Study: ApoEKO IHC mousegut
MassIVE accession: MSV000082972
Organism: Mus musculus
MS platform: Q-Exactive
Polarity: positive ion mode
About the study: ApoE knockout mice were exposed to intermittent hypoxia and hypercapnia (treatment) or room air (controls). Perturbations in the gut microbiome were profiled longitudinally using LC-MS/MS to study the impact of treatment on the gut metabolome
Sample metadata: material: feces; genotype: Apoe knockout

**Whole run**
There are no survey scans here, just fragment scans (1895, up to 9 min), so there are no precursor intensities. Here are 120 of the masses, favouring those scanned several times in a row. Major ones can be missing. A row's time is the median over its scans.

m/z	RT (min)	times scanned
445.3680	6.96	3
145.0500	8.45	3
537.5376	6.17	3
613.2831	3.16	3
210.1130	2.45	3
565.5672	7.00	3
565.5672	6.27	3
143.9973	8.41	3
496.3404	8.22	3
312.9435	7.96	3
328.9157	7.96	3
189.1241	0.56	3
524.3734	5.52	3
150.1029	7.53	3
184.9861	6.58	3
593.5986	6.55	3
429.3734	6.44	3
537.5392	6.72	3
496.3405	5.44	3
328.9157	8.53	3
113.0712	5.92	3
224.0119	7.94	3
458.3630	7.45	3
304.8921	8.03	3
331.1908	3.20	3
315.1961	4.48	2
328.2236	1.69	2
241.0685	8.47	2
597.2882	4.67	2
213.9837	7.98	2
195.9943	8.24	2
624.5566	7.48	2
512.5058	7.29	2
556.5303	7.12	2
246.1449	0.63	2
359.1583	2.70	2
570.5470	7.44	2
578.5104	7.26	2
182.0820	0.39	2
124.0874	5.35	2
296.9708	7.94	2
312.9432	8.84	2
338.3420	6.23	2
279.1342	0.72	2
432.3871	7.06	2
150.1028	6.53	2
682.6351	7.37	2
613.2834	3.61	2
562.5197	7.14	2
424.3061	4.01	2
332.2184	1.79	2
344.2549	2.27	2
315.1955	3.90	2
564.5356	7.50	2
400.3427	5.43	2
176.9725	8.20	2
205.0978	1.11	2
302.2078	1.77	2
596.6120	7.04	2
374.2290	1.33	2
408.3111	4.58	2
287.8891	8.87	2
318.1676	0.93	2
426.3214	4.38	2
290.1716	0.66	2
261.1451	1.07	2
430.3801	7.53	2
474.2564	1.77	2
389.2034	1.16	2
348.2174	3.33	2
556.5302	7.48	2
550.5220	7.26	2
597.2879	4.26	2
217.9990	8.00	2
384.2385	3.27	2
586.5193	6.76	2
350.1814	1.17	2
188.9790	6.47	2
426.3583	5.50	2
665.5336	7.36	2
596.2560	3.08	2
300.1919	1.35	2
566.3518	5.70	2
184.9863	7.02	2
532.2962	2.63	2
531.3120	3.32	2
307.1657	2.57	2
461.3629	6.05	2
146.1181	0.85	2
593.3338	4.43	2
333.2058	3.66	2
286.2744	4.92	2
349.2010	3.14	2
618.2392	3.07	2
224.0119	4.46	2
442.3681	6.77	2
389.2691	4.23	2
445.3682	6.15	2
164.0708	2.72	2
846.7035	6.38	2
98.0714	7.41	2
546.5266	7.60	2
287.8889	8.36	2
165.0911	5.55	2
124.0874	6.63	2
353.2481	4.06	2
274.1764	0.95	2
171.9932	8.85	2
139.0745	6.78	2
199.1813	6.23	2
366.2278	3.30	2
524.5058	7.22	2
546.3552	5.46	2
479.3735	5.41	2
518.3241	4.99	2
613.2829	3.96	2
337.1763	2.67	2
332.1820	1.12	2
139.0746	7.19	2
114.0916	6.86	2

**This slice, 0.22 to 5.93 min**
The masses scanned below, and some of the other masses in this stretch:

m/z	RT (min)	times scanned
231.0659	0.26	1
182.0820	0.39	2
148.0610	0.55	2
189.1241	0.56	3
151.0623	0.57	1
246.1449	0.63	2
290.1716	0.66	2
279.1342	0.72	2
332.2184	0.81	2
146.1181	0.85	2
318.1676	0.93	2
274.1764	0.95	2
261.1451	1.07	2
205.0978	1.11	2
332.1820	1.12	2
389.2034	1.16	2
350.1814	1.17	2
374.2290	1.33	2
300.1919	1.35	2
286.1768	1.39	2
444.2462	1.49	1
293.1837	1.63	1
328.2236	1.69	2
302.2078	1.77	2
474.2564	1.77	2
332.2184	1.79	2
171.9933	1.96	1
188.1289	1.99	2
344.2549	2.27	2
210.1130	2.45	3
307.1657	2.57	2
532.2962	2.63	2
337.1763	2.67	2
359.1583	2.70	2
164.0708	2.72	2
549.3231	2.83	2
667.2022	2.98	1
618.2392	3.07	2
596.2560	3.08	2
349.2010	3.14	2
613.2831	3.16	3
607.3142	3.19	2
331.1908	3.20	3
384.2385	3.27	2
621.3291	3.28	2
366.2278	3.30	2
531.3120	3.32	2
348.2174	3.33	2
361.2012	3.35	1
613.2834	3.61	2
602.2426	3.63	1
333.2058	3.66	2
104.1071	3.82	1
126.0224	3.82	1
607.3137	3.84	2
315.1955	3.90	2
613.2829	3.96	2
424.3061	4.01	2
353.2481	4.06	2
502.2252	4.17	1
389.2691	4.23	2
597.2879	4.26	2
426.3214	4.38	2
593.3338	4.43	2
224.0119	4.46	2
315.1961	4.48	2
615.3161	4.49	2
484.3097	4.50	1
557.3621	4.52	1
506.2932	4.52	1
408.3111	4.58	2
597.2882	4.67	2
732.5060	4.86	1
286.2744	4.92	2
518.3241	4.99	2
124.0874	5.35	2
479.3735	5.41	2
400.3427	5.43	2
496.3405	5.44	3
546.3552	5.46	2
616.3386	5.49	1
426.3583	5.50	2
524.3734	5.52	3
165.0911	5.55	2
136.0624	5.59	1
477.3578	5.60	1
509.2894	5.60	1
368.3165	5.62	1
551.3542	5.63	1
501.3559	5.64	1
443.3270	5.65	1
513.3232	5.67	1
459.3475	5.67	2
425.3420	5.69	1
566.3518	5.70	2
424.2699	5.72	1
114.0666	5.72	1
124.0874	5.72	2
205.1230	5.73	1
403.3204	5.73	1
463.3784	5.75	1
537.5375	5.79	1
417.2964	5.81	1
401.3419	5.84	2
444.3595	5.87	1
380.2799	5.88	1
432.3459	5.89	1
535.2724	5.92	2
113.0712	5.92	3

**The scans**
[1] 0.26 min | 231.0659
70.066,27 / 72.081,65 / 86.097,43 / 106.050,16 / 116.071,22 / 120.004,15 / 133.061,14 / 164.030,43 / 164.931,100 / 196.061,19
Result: Fragments with one fitting formula: 116.071 C5H10NO2+, 106.050 C3H8NO3+, 86.097 C5H12N+, 72.081 C4H10N+, 70.066 C4H8N+.

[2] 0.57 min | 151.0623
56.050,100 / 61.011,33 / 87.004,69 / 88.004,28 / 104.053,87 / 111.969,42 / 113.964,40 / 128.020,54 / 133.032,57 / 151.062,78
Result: Tentative composition C6H7N4O+. The call may need more than this one scan. Much of the strong signal is not assigned to this ion.

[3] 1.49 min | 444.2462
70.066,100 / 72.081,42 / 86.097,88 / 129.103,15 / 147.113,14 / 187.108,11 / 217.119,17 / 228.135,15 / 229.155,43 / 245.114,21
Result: Tentative composition C19H34N5O7+. This ion alone may not settle the call. Estimated probability 0.52.
Annotated peaks:
- 245.114 = C10H17N2O5+ loss of C9H17N3O2
- 229.155 = C11H21N2O3+
- 228.135 = C10H18N3O3+
- 217.119 = C9H17N2O4+
- 187.108 = C8H15N2O3+
- 147.113 = C6H15N2O2+
- 129.103 = C6H13N2O+
- 86.097 = C5H12N+
- 72.081 = C4H10N+
- 70.066 = C4H8N+

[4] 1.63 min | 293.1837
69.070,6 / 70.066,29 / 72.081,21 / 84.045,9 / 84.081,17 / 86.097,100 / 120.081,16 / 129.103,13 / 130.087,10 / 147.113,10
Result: Fragments with one fitting formula: 147.113 C6H15N2O2+, 130.087 C6H12NO2+, 129.103 C6H13N2O+, 86.097 C5H12N+, 84.081 C5H10N+, 84.045 C4H6NO+, 72.081 C4H10N+, 70.066 C4H8N+, 69.070 C5H9+.

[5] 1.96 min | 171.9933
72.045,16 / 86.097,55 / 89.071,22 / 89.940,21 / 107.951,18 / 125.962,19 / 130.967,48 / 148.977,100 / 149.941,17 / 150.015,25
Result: Reads as inorganic or metal-containing ion. Estimated probability 0.80.

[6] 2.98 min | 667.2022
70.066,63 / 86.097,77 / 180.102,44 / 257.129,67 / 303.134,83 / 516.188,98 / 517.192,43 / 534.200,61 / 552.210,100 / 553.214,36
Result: Fragments with one fitting formula: 86.097 C5H12N+, 70.066 C4H8N+.

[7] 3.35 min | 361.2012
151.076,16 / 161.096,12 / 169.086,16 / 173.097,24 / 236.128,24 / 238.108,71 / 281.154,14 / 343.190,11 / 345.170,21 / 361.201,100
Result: Ion formula C21H29O5+; adduct and structure open. Estimated probability 0.98.
Chance of each structure for C21H28O5 [M+H]+:
- CC12OCC3OC4=C5CC=C6CC(O)C(O)CC6(C)C5CCC4(CO1)C32 8%
- CC1OC2C(=O)C3C(CC=C4CC(O)C(O)CC43C)C3C(=O)CC1C23C 5%
- none of these 87%
Annotated peaks:
- 361.201 = C21H29O5+ (precursor)
- 345.170 = C20H25O5+ loss of CH4
- 343.190 = C21H27O4+ loss of H2O
- 281.154 = C19H21O2+
- 173.097 = C12H13O+ loss of C9H16O4
- 169.086 = C9H13O3+ loss of C12H16O2
- 161.096 = C11H13O+
- 151.076 = C9H11O2+

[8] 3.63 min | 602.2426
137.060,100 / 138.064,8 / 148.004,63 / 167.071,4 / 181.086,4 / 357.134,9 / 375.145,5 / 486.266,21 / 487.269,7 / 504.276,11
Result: Tentatively taurodeoxycholic acid 3-sulfate, CC(CCC(=O)NCCS(=O)(=O)O)C1CCC2C3CCC4CC(OS(=O)(=O)O)CCC4(C)C3CC(O)C12C or a related isomer (C26H45NO9S2, [M+Na]+). This scan alone may not settle the call. Estimated probability 0.70.
Chance of each structure for C26H45NO9S2 [M+Na]+:
- taurodeoxycholic acid 3-sulfate, CC(CCC(=O)NCCS(=O)(=O)O)C1CCC2C3CCC4CC(OS(=O)(=O)O)CCC4(C)C3CC(O)C12C 22%
- Taurochenodeoxycholic acid 3-sulfate, CC(CCC(=O)NCCS(=O)(=O)O)C1CCC2C3C(O)CC4CC(OS(=O)(=O)O)CCC4(C)C3CCC12C 5%
- Taurochenodeoxycholic acid 7-sulfate, CC(CCC(=O)NCCS(=O)(=O)O)C1CCC2C3C(OS(=O)(=O)O)CC4CC(O)CCC4(C)C3CCC12C 3%
- none of these 70%
Annotated peaks:
- 504.276 = C26H43NNaO5S+ loss of H2O4S
- 486.266 = C25H42O7S+•
- 375.145 = C15H28NaO7S+
- 181.086 = C10H13O3+
- 167.071 = C9H11O3+
- 148.004 = C2H7NNaO3S+
- 137.060 = C8H9O2+

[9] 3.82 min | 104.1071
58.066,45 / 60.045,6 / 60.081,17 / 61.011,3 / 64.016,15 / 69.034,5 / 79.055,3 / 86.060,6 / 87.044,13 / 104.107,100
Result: Tentatively Choline, C[N+](C)(C)CCO or a related isomer (C5H14NO, [M]+). Estimated probability 0.67.
Chance of each structure for C5H14NO [M]+:
- Choline, C[N+](C)(C)CCO 47%
- none of these 53%
Annotated peaks:
- 104.107 = C5H14NO+ (precursor)
- 60.081 = C3H10N+ loss of C2H4O
- 60.045 = C2H6NO+ loss of C3H8
- 58.066 = C3H8N+ loss of C2H6O

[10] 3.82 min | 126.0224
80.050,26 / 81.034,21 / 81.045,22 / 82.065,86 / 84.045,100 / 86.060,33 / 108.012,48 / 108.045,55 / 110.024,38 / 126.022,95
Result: Ion formula C2H8NO3S+; adduct and structure open. Possibly formed in the source. Much of the strong signal is not assigned to this ion.

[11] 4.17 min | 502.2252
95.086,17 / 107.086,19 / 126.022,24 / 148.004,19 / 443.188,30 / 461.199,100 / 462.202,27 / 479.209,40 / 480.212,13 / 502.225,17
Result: Fragments with one fitting formula: 107.086 C8H11+, 95.086 C7H11+.

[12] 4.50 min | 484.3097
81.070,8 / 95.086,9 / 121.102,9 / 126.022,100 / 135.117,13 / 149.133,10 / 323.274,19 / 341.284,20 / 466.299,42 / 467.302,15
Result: Level 2: Taurolithocholic acid | C26H45NO5S | [M+H]+ | CC(CCC(=O)NCCS(=O)(=O)O)C1CCC2C3CCC4CC(O)CCC4(C)C3CCC12C. Class: Steroids and steroid derivatives.
Annotated peaks:
- 466.299 = C26H44NO4S+ loss of H2O
- 341.284 = C24H37O+
- 323.274 = C24H35+
- 149.133 = C11H17+
- 135.117 = C10H15+
- 126.022 = C2H8NO3S+
- 121.102 = C9H13+
- 95.086 = C7H11+
- 81.070 = C6H9+

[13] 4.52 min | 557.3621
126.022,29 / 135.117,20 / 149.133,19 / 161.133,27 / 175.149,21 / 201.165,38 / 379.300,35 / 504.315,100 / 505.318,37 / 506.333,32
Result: Likely formula C29H49NO6S ([M+NH4]+, ion C29H53N2O6S+). Estimated probability 0.81.
Annotated peaks:
- 504.315 = C29H46NO4S+ loss of 2 H2O + NH3
- 201.165 = C15H21+
- 175.149 = C13H19+
- 161.133 = C12H17+
- 149.133 = C11H17+
- 135.117 = C10H15+
- 126.022 = C2H8NO3S+

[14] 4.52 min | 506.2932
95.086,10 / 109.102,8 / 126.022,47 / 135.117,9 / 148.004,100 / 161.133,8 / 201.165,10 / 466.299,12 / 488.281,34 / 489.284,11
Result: Elutes with scan 12, and the two masses fit one molecule, C26H45NO5S, as [M+H]+ there and [M+Na]+ here. [M+Na]+ of C26H45NO5S; probably Taurolithocholic acid, CC(CCC(=O)NCCS(=O)(=O)O)C1CCC2C3CCC4CC(O)CCC4(C)C3CCC12C or a near isomer. Estimated probability 0.84. Class: Steroids and steroid derivatives.
Annotated peaks:
- 488.281 = C26H43NNaO4S+ loss of H2O
- 201.165 = C15H21+
- 161.133 = C12H17+
- 148.004 = C2H7NNaO3S+
- 135.117 = C10H15+
- 126.022 = C2H8NO3S+
- 109.102 = C8H13+
- 95.086 = C7H11+

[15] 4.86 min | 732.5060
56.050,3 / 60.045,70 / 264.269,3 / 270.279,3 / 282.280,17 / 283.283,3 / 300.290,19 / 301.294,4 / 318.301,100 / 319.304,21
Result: Candidate ion formulas, none certain: C42H70NO9+ 0.73. If right, neutral C42H69NO9, [M+H]+. Assuming C42H70NO9+: peaks explained: 318.301 C18H40NO3+, 300.290 C18H38NO2+, 282.280 C18H36NO+, 60.045 C2H6NO+.

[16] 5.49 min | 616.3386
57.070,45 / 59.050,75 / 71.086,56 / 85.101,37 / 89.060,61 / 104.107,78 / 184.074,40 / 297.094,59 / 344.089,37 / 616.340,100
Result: Fragments with one fitting formula: 104.107 C5H14NO+, 89.060 C4H9O2+, 85.101 C6H13+, 71.086 C5H11+, 59.050 C3H7O+, 57.070 C4H9+.

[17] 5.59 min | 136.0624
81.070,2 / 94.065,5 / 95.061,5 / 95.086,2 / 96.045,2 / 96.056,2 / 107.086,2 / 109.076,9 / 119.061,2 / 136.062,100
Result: Tentative composition C5H6N5+.

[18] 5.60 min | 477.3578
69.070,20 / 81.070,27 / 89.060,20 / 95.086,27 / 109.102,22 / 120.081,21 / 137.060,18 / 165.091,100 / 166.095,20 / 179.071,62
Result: Fragments with one fitting formula: 137.060 C8H9O2+, 120.081 C8H10N+, 109.102 C8H13+, 95.086 C7H11+, 89.060 C4H9O2+, 81.070 C6H9+, 69.070 C5H9+.

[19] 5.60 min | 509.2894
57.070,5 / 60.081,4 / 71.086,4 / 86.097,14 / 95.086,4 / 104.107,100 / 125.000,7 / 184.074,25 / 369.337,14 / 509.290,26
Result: Tentative composition C23H45N2O8S+. The call may need more than this one scan. Estimated probability 0.51.
Annotated peaks:
- 509.290 = C23H45N2O8S+ (precursor)
- 104.107 = C5H14NO+
- 95.086 = C7H11+
- 86.097 = C5H12N+
- 71.086 = C5H11+
- 60.081 = C3H10N+
- 57.070 = C4H9+

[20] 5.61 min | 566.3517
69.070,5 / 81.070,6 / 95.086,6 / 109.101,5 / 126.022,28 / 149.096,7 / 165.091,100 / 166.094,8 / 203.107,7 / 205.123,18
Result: Tentative composition C31H52NO6S+. Estimated probability 0.80.
Annotated peaks:
- 205.123 = C13H17O2+
- 203.107 = C13H15O2+
- 165.091 = C10H13O2+
- 149.096 = C10H13O+
- 126.022 = C2H8NO3S+
- 109.101 = C8H13+
- 95.086 = C7H11+
- 81.070 = C6H9+
- 69.070 = C5H9+

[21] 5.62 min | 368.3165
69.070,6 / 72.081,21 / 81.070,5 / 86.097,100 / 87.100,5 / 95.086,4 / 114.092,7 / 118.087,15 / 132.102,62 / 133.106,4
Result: Tentatively the lipid FA 16:1 amide of leucine (C22H41NO3, [M+H]+). Estimated probability 0.66.
Annotated peaks:
- 132.102 = C6H14NO2+
- 118.087 = C5H12NO2+
- 114.092 = C6H12NO+
- 95.086 = C7H11+
- 86.097 = C5H12N+
- 81.070 = C6H9+
- 72.081 = C4H10N+
- 69.070 = C5H9+

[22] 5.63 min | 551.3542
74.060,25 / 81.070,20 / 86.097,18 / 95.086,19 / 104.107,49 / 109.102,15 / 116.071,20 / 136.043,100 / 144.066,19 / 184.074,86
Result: Fragments with one fitting formula: 144.066 C6H10NO3+, 116.071 C5H10NO2+, 109.102 C8H13+, 104.107 C5H14NO+, 95.086 C7H11+, 86.097 C5H12N+, 81.070 C6H9+, 74.060 C3H8NO+.

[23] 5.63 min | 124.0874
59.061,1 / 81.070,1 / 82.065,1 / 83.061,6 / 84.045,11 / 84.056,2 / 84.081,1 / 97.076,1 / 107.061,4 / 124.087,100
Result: Ion formula C6H10N3+; adduct and structure open. Estimated probability 1.00. Class: Diazines.
Annotated peaks:
- 124.087 = C6H10N3+ (precursor)
- 107.061 = C6H7N2+ loss of NH3
- 97.076 = C5H9N2+ loss of HCN
- 84.081 = C5H10N+ loss of CN2
- 84.056 = C3H6N3+ loss of C3H4
- 83.061 = C4H7N2+ loss of C2H3N
- 82.065 = C5H8N+ loss of CH2N2
- 59.061 = C2H7N2+ loss of C4H3N

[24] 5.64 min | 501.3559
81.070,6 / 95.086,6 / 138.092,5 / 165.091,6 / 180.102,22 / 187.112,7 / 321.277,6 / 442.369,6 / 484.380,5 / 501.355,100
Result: Likely formula C29H50O5 ([M+Na]+, ion C29H50NaO5+). Estimated probability 0.88.
Annotated peaks:
- 501.355 = C29H50NaO5+ (precursor)
- 321.277 = C19H38NaO2+ loss of C10H12O3
- 187.112 = C13H15O+
- 165.091 = C10H13O2+
- 95.086 = C7H11+
- 81.070 = C6H9+

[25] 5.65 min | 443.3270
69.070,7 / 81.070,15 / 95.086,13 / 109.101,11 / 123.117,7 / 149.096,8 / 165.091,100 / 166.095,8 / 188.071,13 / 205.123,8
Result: Candidate ion formulas, none certain: C27H43N2O3+ 0.75. If right, neutral C27H42N2O3, [M+H]+. Assuming C27H43N2O3+: fragment formulas: 205.123 C13H17O2+, 188.071 C11H10NO2+, 165.091 C10H13O2+, 149.096 C10H13O+, 123.117 C9H15+, 109.101 C8H13+, 95.086 C7H11+, 81.070 C6H9+, 69.070 C5H9+.

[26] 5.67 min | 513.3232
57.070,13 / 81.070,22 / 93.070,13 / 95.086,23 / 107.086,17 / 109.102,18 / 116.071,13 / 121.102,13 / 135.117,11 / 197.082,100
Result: Fragments with one fitting formula: 135.117 C10H15+, 121.102 C9H13+, 116.071 C5H10NO2+, 109.102 C8H13+, 107.086 C8H11+, 95.086 C7H11+, 93.070 C7H9+, 81.070 C6H9+, 57.070 C4H9+.

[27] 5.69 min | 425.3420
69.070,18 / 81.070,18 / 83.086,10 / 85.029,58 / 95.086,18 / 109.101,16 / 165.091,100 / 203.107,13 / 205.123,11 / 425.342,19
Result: Tentatively alpha-Tocotrienol, CC(C)=CCCC(C)=CCCC(C)=CCCC1(C)CCc2c(C)c(O)c(C)c(C)c2O1 or a related isomer (C29H44O2, [M+H]+). Estimated probability 0.52. Class: Prenol lipids.
Chance of each structure for C29H44O2 [M+H]+:
- alpha-Tocotrienol, CC(C)=CCCC(C)=CCCC(C)=CCCC1(C)CCc2c(C)c(O)c(C)c(C)c2O1 38%
- C=CC(=C(C)CCC=C(C)CCCC(C)C)C1(C)CCc2c(C)c(O)c(C)c(C)c2O1 3%
- none of these 59%
Annotated peaks:
- 425.342 = C29H45O2+ (precursor)
- 205.123 = C13H17O2+
- 203.107 = C13H15O2+
- 165.091 = C10H13O2+
- 109.101 = C8H13+
- 95.086 = C7H11+
- 85.029 = C4H5O2+
- 83.086 = C6H11+
- 81.070 = C6H9+
- 69.070 = C5H9+

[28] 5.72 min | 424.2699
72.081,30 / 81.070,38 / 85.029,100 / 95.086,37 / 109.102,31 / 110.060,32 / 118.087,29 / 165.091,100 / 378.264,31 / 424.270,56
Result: [M+H]+ of CAR 16:4;O2, C23H37NO6 (rule-based lipid annotation).
Annotated peaks:
- 424.270 = C23H38NO6+ (precursor)
- 378.264 = C22H36NO4+ loss of CH2O2
- 165.091 = C10H13O2+
- 118.087 = C5H12NO2+
- 110.060 = C6H8NO+
- 109.102 = C8H13+
- 95.086 = C7H11+
- 85.029 = C4H5O2+
- 81.070 = C6H9+
- 72.081 = C4H10N+

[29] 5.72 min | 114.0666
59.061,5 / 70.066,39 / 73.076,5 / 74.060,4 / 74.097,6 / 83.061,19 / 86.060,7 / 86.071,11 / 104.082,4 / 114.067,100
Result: Ion formula C4H8N3O+; adduct and structure open.

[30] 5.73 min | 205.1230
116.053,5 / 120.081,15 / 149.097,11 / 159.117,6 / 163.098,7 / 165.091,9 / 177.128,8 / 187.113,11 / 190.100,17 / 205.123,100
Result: Losses from the precursor: H2O to 187.113, CO to 177.128, CH2O2 to 159.117. Fragments with one fitting formula: 159.117 C12H15+, 149.097 C10H13O+.

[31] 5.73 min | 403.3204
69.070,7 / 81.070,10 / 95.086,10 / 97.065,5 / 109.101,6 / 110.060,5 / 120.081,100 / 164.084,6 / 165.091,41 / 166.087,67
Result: Fragments with one fitting formula: 120.081 C8H10N+, 109.101 C8H13+, 95.086 C7H11+, 81.070 C6H9+, 69.070 C5H9+.

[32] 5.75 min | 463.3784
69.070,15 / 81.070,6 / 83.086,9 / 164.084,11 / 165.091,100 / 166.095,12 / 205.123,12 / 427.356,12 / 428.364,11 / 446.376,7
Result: Tentatively Cc1c(C)c2c(c(C)c1O)CCC(C)(CCCC(C)CCCC(C)(O)CCCC(C)(C)O)O2 or a related isomer (C29H50O4, [M+H]+). Estimated probability 0.51. Class: Prenol lipids.
Chance of each structure for C29H50O4 [M+H]+:
- Cc1c(C)c2c(c(C)c1O)CCC(C)(CCCC(C)CCCC(C)(O)CCCC(C)(C)O)O2 15%
- Cc1c(C)c2c(c(C)c1O)CCC(C)(CCCC(C)CC(O)CC(C)CCCC(C)(C)O)O2 5%
- none of these 80%
Annotated peaks:
- 205.123 = C13H17O2+
- 165.091 = C10H13O2+
- 164.084 = C10H12O2+•
- 83.086 = C6H11+
- 81.070 = C6H9+
- 69.070 = C5H9+

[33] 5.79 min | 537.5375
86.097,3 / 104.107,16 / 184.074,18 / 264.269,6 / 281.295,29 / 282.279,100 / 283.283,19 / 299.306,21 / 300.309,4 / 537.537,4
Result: Tentatively N-[2-(hexadecanoylamino)ethyl]hexadecanamide, CCCCCCCCCCCCCCCC(=O)NCCNC(=O)CCCCCCCCCCCCCCC or a related isomer (C34H68N2O2, [M+H]+). Estimated probability 0.65. Class: Fatty Acyls.
Annotated peaks:
- 537.537 = C34H69N2O2+ (precursor)
- 299.306 = C18H39N2O+
- 282.279 = C18H36NO+
- 281.295 = C18H37N2+
- 264.269 = C18H34N+
- 104.107 = C5H14NO+

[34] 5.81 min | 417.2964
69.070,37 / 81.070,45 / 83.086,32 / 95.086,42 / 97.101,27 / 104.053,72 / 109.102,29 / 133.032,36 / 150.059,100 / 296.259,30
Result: Fragments with one fitting formula: 109.102 C8H13+, 97.101 C7H13+, 95.086 C7H11+, 83.086 C6H11+, 81.070 C6H9+, 69.070 C5H9+.

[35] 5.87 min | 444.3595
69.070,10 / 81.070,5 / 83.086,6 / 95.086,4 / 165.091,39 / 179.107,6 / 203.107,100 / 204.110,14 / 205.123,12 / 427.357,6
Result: Candidate ion formulas, none certain: C27H46N3O2+ 0.88. If right, neutral C27H45N3O2, [M+H]+. Assuming C27H46N3O2+: fragments: 205.123 C13H17O2+, 203.107 C13H15O2+, 179.107 C11H15O2+, 165.091 C10H13O2+, 95.086 C7H11+, 83.086 C6H11+, 81.070 C6H9+, 69.070 C5H9+.

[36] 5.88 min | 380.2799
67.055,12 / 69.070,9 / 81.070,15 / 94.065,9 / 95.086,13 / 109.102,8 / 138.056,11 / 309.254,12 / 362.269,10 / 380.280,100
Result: Ion formula C22H38NO4+; adduct and structure open. Estimated probability 0.97.
Annotated peaks:
- 380.280 = C22H38NO4+ (precursor)
- 362.269 = C22H36NO3+ loss of H2O
- 138.056 = C7H8NO2+
- 109.102 = C8H13+
- 95.086 = C7H11+
- 94.065 = C6H8N+
- 81.070 = C6H9+
- 69.070 = C5H9+
- 67.055 = C5H7+

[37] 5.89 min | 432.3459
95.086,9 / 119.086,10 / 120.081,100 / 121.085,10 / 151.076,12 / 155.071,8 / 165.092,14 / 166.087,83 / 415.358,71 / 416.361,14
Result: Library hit: C(=O)(O)C(Cc1ccccc1)NC(=O)CCCCCCCCCCCCCCCCC; C27H45NO3; [M+H]+. The spectrum does not place double bonds or branches.
Annotated peaks:
- 166.087 = C9H12NO2+
- 165.092 = C10H13O2+
- 155.071 = C8H11O3+
- 151.076 = C9H11O2+
- 120.081 = C8H10N+
- 119.086 = C9H11+
- 95.086 = C7H11+

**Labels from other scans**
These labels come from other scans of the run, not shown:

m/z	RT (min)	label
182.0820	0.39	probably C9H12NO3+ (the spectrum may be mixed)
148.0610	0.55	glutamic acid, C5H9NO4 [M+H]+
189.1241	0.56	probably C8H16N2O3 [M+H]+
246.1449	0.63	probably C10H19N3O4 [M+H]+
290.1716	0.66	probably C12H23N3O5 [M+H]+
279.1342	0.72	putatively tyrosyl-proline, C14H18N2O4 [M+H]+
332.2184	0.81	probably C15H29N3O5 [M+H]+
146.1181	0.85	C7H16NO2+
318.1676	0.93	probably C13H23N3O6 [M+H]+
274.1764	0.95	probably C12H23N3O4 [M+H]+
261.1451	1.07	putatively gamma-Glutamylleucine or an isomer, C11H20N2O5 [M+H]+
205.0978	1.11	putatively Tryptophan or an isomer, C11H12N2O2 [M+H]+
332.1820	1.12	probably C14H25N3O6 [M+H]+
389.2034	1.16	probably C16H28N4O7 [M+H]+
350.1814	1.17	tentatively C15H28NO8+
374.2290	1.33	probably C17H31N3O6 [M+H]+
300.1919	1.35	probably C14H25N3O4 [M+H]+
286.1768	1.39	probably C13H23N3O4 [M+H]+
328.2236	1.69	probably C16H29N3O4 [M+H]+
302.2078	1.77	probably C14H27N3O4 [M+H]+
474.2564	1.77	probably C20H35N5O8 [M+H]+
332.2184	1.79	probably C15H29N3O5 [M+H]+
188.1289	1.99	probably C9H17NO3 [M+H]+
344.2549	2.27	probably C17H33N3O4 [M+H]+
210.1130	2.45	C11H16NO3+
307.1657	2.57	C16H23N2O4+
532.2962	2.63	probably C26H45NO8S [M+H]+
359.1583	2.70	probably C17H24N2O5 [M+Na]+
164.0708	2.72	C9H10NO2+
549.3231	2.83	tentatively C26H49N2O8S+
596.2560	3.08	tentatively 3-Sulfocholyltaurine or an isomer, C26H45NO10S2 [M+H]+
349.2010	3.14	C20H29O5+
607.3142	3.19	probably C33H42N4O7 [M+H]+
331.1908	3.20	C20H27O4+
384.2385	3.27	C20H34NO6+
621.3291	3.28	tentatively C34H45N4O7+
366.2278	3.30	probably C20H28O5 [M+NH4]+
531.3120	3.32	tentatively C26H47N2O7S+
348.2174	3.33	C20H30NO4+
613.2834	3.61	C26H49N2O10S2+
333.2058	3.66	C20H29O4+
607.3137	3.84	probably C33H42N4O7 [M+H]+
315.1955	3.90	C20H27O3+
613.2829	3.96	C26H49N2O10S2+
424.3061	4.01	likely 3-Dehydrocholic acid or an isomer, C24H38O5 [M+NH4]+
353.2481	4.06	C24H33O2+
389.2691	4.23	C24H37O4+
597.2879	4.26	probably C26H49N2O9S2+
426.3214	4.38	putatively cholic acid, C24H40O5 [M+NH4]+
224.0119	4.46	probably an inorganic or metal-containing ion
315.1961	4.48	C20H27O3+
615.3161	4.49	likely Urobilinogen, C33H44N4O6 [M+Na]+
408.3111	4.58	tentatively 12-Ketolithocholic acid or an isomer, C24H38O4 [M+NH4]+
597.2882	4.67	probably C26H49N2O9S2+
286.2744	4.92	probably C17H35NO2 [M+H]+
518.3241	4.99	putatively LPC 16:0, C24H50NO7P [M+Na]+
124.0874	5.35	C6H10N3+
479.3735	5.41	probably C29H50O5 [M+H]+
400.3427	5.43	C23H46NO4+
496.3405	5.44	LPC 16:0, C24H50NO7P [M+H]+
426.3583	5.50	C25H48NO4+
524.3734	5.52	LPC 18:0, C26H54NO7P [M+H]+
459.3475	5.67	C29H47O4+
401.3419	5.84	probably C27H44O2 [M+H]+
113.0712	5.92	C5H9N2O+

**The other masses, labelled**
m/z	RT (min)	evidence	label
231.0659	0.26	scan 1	unknown
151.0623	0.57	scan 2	tentatively C6H7N4O+ (the spectrum may be mixed)
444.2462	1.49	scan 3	tentatively C19H34N5O7+
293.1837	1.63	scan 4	unknown
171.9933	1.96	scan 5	probably an inorganic or metal-containing ion
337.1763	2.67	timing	probably [M+H]+ of the molecule that gives 359.1583 (C17H24N2O5)
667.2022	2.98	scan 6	unknown
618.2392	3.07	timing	probably [M+Na]+ of the molecule that gives 596.2560 (tentatively 3-Sulfocholyltaurine or an isomer)
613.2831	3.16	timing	probably [M+NH4]+ of the molecule that gives 596.2560 (tentatively 3-Sulfocholyltaurine or an isomer)
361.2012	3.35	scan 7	C21H29O5+
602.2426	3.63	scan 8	tentatively taurodeoxycholic acid 3-sulfate or an isomer, C26H45NO9S2 [M+Na]+
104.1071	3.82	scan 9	tentatively Choline or an isomer, C5H14NO [M]+
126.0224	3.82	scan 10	probably C2H8NO3S+ (the spectrum may be mixed)
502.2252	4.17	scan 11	unknown
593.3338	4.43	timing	probably [M+H]+ of the molecule that gives 615.3161 (likely Urobilinogen)
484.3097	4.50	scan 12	putatively Taurolithocholic acid, C26H45NO5S [M+H]+
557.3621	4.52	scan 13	probably C29H49NO6S [M+NH4]+
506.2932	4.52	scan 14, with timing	probably [M+Na]+ of the molecule that gives 484.3097 (putatively Taurolithocholic acid)
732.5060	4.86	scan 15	unknown
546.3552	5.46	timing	probably [M+Na]+ of the molecule that gives 524.3734 (LPC 18:0)
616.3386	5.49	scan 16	unknown
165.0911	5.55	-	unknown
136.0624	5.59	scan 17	tentatively C5H6N5+
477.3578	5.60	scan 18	unknown
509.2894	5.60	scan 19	tentatively C23H45N2O8S+
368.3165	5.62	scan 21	tentatively FA 16:1 amide of leucine, C22H41NO3 [M+H]+
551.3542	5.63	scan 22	unknown
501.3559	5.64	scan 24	probably C29H50O5 [M+Na]+
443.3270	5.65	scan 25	unknown
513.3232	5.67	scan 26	unknown
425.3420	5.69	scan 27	tentatively alpha-Tocotrienol or an isomer, C29H44O2 [M+H]+
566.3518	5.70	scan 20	tentatively C31H52NO6S+
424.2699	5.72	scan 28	CAR 16:4;O2, C23H37NO6 [M+H]+
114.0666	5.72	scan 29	probably C4H8N3O+
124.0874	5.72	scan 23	C6H10N3+
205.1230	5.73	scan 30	unknown
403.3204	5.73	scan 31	unknown
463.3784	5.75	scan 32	tentatively Cc1c(C)c2c(c(C)c1O)CCC(C)(CCCC(C)CCCC(C)(O)CCCC(C)(C)O)O2 or an isomer, C29H50O4 [M+H]+
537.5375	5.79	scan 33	tentatively N-[2-(hexadecanoylamino)ethyl]hexadecanamide or an isomer, C34H68N2O2 [M+H]+, usually a lab contaminant
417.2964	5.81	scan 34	unknown
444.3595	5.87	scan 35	unknown
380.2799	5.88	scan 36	C22H38NO4+
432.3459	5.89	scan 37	putatively CCCCCCCCCCCCCCCCCC(=O)NC(Cc1ccccc1)C(=O)O or an isomer, C27H45NO3 [M+H]+
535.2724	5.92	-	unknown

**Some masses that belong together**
- At 2.70 min, 2 masses probably come from one molecule, C17H24N2O5: 359.1583 [M+Na]+ and 337.1763 [M+H]+.
- At 3.08 min, 3 masses probably come from one molecule, tentatively 3-Sulfocholyltaurine or an isomer (C26H45NO10S2): 596.2560 [M+H]+, 618.2392 [M+Na]+ and 613.2831 [M+NH4]+.
- At 4.49 min, 2 masses probably come from one molecule, likely Urobilinogen (C33H44N4O6): 615.3161 [M+Na]+ and 593.3338 [M+H]+.
- At 4.50 min, 2 masses probably come from one molecule, putatively Taurolithocholic acid (C26H45NO5S): 484.3097 [M+H]+ and 506.2932 [M+Na]+.
- At 5.52 min, 2 masses probably come from one molecule, LPC 18:0 (C26H54NO7P): 524.3734 [M+H]+ and 546.3552 [M+Na]+.